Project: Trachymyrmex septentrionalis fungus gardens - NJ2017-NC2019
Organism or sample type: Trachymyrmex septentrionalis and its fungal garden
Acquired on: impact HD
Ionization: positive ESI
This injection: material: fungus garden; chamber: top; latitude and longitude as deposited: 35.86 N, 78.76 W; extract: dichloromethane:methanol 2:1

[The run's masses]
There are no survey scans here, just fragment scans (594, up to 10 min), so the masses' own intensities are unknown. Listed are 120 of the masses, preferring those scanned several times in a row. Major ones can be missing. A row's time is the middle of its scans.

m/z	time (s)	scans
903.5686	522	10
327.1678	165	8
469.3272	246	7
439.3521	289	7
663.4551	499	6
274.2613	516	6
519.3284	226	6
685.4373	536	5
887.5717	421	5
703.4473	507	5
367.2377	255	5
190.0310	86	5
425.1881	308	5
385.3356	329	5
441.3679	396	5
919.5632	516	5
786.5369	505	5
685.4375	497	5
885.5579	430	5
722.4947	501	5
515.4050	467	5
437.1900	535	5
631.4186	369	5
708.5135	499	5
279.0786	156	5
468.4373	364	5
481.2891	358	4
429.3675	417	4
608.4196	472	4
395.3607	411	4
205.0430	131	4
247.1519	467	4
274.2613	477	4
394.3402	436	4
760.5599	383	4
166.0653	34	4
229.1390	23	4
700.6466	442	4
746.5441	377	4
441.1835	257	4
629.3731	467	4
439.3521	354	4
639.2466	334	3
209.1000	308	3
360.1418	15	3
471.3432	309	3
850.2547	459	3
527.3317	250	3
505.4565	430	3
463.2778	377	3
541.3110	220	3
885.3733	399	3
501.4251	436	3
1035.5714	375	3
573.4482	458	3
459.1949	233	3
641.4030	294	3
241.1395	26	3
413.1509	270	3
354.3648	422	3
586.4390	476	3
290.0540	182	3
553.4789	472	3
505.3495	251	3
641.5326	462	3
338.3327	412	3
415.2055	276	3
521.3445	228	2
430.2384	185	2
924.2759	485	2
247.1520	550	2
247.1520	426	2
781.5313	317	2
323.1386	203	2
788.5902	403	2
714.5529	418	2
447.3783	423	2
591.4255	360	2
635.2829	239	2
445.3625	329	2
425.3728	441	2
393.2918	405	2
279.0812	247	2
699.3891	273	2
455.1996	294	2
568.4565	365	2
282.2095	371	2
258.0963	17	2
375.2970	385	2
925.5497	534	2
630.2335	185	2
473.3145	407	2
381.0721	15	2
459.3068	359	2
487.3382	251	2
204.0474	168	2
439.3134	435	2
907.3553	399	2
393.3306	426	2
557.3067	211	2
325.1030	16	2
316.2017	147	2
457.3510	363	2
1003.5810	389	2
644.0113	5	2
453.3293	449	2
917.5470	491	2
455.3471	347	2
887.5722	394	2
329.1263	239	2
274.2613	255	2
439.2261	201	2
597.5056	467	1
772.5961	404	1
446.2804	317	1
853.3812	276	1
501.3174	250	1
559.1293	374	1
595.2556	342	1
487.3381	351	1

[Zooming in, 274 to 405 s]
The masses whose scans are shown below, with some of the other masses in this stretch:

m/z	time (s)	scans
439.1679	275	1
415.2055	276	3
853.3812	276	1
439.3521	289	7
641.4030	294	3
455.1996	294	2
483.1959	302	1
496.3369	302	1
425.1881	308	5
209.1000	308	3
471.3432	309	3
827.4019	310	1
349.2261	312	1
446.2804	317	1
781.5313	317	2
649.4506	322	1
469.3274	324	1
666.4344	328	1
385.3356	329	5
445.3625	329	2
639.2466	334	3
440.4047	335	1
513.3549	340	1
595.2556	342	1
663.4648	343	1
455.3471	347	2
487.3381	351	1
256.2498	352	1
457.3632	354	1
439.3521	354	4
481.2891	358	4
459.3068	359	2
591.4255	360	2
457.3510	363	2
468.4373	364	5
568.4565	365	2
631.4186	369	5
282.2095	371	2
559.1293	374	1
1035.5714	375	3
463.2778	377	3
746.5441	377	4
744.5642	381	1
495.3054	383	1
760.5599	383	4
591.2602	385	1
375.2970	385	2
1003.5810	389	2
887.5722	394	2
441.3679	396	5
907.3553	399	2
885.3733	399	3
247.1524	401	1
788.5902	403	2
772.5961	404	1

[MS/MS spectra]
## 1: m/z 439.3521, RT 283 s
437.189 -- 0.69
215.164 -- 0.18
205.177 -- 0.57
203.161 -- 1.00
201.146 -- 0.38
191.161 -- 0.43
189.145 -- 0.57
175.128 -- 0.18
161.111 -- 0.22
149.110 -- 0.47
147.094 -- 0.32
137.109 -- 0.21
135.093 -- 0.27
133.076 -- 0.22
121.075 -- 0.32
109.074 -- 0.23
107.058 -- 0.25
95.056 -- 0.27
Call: Small ions: 133.076 C8H9N2+.

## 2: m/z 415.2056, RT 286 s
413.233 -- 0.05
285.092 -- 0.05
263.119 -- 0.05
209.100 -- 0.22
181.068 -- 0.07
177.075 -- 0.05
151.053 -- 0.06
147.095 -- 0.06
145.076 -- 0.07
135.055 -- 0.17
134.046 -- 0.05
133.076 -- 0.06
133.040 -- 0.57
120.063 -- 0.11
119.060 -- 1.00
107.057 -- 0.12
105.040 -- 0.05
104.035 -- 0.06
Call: Small ions: 145.076 C9H9N2+, 133.076 C8H9N2+, 104.035 C3H6NO3+.

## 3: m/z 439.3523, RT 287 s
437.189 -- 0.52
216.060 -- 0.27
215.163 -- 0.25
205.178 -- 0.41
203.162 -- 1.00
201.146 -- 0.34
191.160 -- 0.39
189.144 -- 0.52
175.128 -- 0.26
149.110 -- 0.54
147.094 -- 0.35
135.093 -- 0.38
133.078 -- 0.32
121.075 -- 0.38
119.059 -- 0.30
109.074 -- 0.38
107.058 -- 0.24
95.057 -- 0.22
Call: Unknown.

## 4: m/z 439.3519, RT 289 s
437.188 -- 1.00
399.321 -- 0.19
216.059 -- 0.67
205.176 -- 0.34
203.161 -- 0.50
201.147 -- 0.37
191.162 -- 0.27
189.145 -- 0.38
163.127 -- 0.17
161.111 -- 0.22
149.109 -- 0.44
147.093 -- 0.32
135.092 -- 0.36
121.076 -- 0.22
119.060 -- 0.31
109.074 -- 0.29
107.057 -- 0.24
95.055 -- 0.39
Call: Small ions: 121.076 C7H9N2+.

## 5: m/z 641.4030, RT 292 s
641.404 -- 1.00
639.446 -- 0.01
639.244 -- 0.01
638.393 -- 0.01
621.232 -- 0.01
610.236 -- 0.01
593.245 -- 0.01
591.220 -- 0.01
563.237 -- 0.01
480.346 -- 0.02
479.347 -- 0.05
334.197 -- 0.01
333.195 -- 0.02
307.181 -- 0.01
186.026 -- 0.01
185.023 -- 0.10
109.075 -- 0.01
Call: Ion formula probably C36H58NaO8+. This scan alone may not settle the call.
Ranked candidates for C36H58O8 [M+Na]+:
- Clavaric acid, CC(CCC(O)C(C)(C)O)C1CCC2(C)C3=C(CCC12C)C1(C)CC(OC(=O)CC(C)(O)CC(=O)O)C(=O)C(C)(C)C1CC3, p=15%
- something else, p=85%
Assigned peaks:
- 641.404 precursor
- 480.346 C28H48O6+•

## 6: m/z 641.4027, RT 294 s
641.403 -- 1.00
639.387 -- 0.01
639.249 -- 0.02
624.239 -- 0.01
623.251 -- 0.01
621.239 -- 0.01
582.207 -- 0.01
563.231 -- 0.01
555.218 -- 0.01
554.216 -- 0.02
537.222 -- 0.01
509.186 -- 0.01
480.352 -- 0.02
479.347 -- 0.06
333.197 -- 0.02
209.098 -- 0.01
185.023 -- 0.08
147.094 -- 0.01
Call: Ion formula probably C36H58NaO8+.

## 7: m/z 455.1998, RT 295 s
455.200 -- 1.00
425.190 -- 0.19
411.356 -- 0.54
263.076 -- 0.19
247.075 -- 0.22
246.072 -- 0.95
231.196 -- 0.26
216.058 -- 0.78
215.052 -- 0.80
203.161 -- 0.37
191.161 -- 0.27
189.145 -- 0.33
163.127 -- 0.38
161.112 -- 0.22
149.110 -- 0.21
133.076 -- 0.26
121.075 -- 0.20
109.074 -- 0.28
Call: Small ions: 133.076 C8H9N2+.

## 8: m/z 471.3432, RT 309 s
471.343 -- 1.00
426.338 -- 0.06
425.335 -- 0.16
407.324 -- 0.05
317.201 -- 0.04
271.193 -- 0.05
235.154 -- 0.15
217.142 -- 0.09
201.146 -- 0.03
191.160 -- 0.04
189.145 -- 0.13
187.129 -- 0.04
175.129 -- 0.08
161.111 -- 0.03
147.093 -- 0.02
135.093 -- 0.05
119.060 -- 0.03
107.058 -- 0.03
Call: No confident match or formula.

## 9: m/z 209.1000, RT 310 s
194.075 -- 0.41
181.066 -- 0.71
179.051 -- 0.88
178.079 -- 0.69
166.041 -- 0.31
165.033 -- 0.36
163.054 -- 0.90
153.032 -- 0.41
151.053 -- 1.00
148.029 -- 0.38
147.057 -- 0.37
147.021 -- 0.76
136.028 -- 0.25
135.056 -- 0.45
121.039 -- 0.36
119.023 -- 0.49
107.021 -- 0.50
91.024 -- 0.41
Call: Ion formula probably C12H17OS+. The call may need more than this one scan. Much of the strong signal is not assigned to this ion.

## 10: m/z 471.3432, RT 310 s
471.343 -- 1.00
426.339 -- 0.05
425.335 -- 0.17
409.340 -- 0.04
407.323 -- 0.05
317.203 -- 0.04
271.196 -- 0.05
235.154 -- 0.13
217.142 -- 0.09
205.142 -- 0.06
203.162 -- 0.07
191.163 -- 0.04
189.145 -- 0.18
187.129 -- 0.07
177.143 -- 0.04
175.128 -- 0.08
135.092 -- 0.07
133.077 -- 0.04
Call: Unassigned.

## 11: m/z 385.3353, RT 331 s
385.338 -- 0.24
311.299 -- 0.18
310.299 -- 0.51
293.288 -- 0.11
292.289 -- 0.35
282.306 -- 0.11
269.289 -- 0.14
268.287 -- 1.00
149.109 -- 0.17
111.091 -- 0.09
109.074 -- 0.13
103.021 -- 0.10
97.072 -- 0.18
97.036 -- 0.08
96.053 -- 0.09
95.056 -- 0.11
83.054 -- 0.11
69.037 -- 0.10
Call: Small ions: 111.091 C6H11N2+.

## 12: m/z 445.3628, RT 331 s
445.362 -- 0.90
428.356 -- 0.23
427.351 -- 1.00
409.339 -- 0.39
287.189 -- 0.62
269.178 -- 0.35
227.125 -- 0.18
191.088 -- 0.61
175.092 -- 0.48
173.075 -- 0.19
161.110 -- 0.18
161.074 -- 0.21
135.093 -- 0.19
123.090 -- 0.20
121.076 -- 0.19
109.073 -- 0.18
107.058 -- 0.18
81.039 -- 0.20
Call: Losses from the precursor: H2O to 427.351. Small ions: 121.076 C7H9N2+.

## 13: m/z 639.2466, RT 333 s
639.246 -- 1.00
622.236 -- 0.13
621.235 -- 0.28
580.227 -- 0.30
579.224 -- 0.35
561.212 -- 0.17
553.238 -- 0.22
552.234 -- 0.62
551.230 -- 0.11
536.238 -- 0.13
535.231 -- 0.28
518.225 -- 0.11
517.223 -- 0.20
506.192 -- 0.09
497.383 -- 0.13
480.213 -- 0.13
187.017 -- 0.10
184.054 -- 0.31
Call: C35H35N4O8+; most likely C35H34N4O8 as [M+H]+. No structure assigned.

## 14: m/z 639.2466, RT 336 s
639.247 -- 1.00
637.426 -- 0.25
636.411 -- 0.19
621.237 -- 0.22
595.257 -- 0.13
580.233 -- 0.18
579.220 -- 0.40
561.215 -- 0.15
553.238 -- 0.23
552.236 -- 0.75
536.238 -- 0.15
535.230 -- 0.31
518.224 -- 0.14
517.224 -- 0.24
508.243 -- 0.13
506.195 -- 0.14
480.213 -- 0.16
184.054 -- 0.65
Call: C35H35N4O8+; most likely C35H34N4O8 as [M+H]+. No structure assigned.

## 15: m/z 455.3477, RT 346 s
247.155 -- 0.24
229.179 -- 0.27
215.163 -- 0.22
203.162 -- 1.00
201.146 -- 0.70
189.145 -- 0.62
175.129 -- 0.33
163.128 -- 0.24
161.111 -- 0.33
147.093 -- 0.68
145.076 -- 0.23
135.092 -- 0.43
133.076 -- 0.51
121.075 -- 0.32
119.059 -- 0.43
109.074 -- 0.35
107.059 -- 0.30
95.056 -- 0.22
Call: Small ions: 145.076 C9H9N2+, 135.092 C8H11N2+, 133.076 C8H9N2+.

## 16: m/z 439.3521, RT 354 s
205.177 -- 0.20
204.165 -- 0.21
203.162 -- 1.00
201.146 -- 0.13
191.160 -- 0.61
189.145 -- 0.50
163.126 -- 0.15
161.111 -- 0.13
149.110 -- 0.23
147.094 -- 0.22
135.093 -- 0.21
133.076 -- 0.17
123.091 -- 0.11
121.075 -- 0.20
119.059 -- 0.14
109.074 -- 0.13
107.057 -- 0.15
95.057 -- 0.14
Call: Small ions: 133.076 C8H9N2+, 123.091 C7H11N2+.

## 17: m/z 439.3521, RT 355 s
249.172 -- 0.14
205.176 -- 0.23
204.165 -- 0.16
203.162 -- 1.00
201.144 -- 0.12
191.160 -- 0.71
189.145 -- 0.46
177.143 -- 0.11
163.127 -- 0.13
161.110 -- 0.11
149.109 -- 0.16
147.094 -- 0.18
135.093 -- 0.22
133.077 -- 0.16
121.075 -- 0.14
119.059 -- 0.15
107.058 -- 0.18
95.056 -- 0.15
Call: No confident match or formula.

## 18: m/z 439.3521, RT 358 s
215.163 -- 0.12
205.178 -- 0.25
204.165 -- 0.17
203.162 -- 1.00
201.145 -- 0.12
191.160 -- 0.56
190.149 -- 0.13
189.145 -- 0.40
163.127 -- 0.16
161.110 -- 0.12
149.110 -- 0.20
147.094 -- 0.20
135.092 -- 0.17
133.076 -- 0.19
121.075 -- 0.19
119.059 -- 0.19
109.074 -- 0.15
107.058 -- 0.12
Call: Small ions: 135.092 C8H11N2+, 133.076 C8H9N2+.

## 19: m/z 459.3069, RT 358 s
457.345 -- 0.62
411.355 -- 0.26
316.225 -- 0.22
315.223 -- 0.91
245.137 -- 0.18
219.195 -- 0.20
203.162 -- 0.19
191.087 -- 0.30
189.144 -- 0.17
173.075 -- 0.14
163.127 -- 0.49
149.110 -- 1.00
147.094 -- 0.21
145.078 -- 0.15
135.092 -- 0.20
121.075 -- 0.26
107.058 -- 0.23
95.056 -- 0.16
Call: No annotation.

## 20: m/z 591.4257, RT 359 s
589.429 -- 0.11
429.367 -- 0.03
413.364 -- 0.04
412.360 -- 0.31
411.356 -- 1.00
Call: Ion formula probably C35H59O7+. This scan alone may not settle the call. Much of the strong signal is not assigned to this ion.

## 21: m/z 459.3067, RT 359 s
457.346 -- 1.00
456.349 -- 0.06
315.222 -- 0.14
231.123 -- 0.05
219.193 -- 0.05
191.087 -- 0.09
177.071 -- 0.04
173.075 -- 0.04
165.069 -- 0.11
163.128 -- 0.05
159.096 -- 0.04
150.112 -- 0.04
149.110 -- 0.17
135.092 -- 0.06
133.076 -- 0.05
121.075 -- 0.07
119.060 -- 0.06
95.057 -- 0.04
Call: Small ions: 135.092 C8H11N2+, 133.076 C8H9N2+, 119.060 C7H7N2+.

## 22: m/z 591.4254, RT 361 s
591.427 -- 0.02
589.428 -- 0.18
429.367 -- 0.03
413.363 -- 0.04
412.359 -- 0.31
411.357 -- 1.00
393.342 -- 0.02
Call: Ion formula probably C35H59O7+. This scan alone may not settle the call. Much of the strong signal is not assigned to this ion.

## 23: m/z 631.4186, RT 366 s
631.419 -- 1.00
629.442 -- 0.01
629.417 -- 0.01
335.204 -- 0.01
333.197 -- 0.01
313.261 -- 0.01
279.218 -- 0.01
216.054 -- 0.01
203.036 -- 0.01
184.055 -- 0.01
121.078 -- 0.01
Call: Ion formula probably C35H60NaO8+. This scan alone may not settle the call.

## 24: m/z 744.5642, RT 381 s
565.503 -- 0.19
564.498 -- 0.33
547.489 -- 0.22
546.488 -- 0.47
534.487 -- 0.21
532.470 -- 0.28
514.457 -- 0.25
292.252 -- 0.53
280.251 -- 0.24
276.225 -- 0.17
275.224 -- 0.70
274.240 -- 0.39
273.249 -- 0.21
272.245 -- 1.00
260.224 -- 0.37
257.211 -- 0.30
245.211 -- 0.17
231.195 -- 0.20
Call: Ion formula probably C41H78NO10+.

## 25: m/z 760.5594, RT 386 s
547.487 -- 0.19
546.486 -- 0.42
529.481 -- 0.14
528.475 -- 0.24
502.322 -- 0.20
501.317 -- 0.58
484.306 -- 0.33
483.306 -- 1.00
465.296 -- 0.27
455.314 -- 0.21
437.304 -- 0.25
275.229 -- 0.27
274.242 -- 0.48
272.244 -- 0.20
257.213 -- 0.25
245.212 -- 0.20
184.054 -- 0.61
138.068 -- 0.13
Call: Unknown.

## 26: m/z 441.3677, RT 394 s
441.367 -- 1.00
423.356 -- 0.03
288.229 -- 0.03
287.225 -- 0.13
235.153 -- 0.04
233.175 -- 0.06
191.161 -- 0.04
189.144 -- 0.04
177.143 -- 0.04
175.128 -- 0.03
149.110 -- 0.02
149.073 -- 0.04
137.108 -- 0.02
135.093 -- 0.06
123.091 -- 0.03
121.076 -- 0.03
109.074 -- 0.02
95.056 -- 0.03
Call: Losses from the precursor: H2O to 423.356. Small ions: 123.091 C7H11N2+, 121.076 C7H9N2+.

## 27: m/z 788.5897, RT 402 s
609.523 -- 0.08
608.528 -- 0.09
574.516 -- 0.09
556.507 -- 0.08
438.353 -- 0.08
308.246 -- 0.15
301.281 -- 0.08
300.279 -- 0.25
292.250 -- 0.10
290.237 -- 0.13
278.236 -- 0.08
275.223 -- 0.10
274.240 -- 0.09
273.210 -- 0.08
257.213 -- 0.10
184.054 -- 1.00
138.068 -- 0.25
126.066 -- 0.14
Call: Small ions: 126.066 C5H8N3O+.

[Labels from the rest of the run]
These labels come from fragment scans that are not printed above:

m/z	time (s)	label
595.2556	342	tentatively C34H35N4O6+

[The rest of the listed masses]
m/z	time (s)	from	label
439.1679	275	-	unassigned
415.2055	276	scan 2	unassigned
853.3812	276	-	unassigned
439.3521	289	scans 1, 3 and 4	unassigned
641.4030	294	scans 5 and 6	tentatively C36H58NaO8+
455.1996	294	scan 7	unassigned
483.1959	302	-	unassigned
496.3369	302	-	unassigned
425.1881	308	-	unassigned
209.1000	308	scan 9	tentatively C12H17OS+ (the spectrum may be mixed)
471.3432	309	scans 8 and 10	unassigned
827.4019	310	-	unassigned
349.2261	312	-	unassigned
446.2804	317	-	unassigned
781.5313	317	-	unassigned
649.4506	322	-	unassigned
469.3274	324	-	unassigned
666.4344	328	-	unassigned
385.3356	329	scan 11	unassigned
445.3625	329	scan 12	unassigned
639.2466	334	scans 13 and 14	probably C35H34N4O8 [M+H]+
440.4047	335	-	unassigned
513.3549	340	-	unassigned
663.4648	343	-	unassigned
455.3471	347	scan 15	unassigned
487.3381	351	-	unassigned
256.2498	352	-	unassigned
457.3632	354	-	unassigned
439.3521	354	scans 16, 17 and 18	unassigned
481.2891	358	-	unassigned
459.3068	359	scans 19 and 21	unassigned
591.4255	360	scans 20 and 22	tentatively C35H59O7+ (the spectrum may be mixed)
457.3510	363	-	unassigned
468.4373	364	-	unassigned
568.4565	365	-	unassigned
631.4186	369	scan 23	tentatively C35H60NaO8+
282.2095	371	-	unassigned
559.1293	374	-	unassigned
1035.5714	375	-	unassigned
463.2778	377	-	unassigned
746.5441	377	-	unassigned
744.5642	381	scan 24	tentatively C41H78NO10+
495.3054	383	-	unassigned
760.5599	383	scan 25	unassigned
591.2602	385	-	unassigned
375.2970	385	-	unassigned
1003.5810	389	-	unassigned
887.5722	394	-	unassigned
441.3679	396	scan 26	unassigned
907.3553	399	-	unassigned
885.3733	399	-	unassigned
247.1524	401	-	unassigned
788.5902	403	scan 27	unassigned
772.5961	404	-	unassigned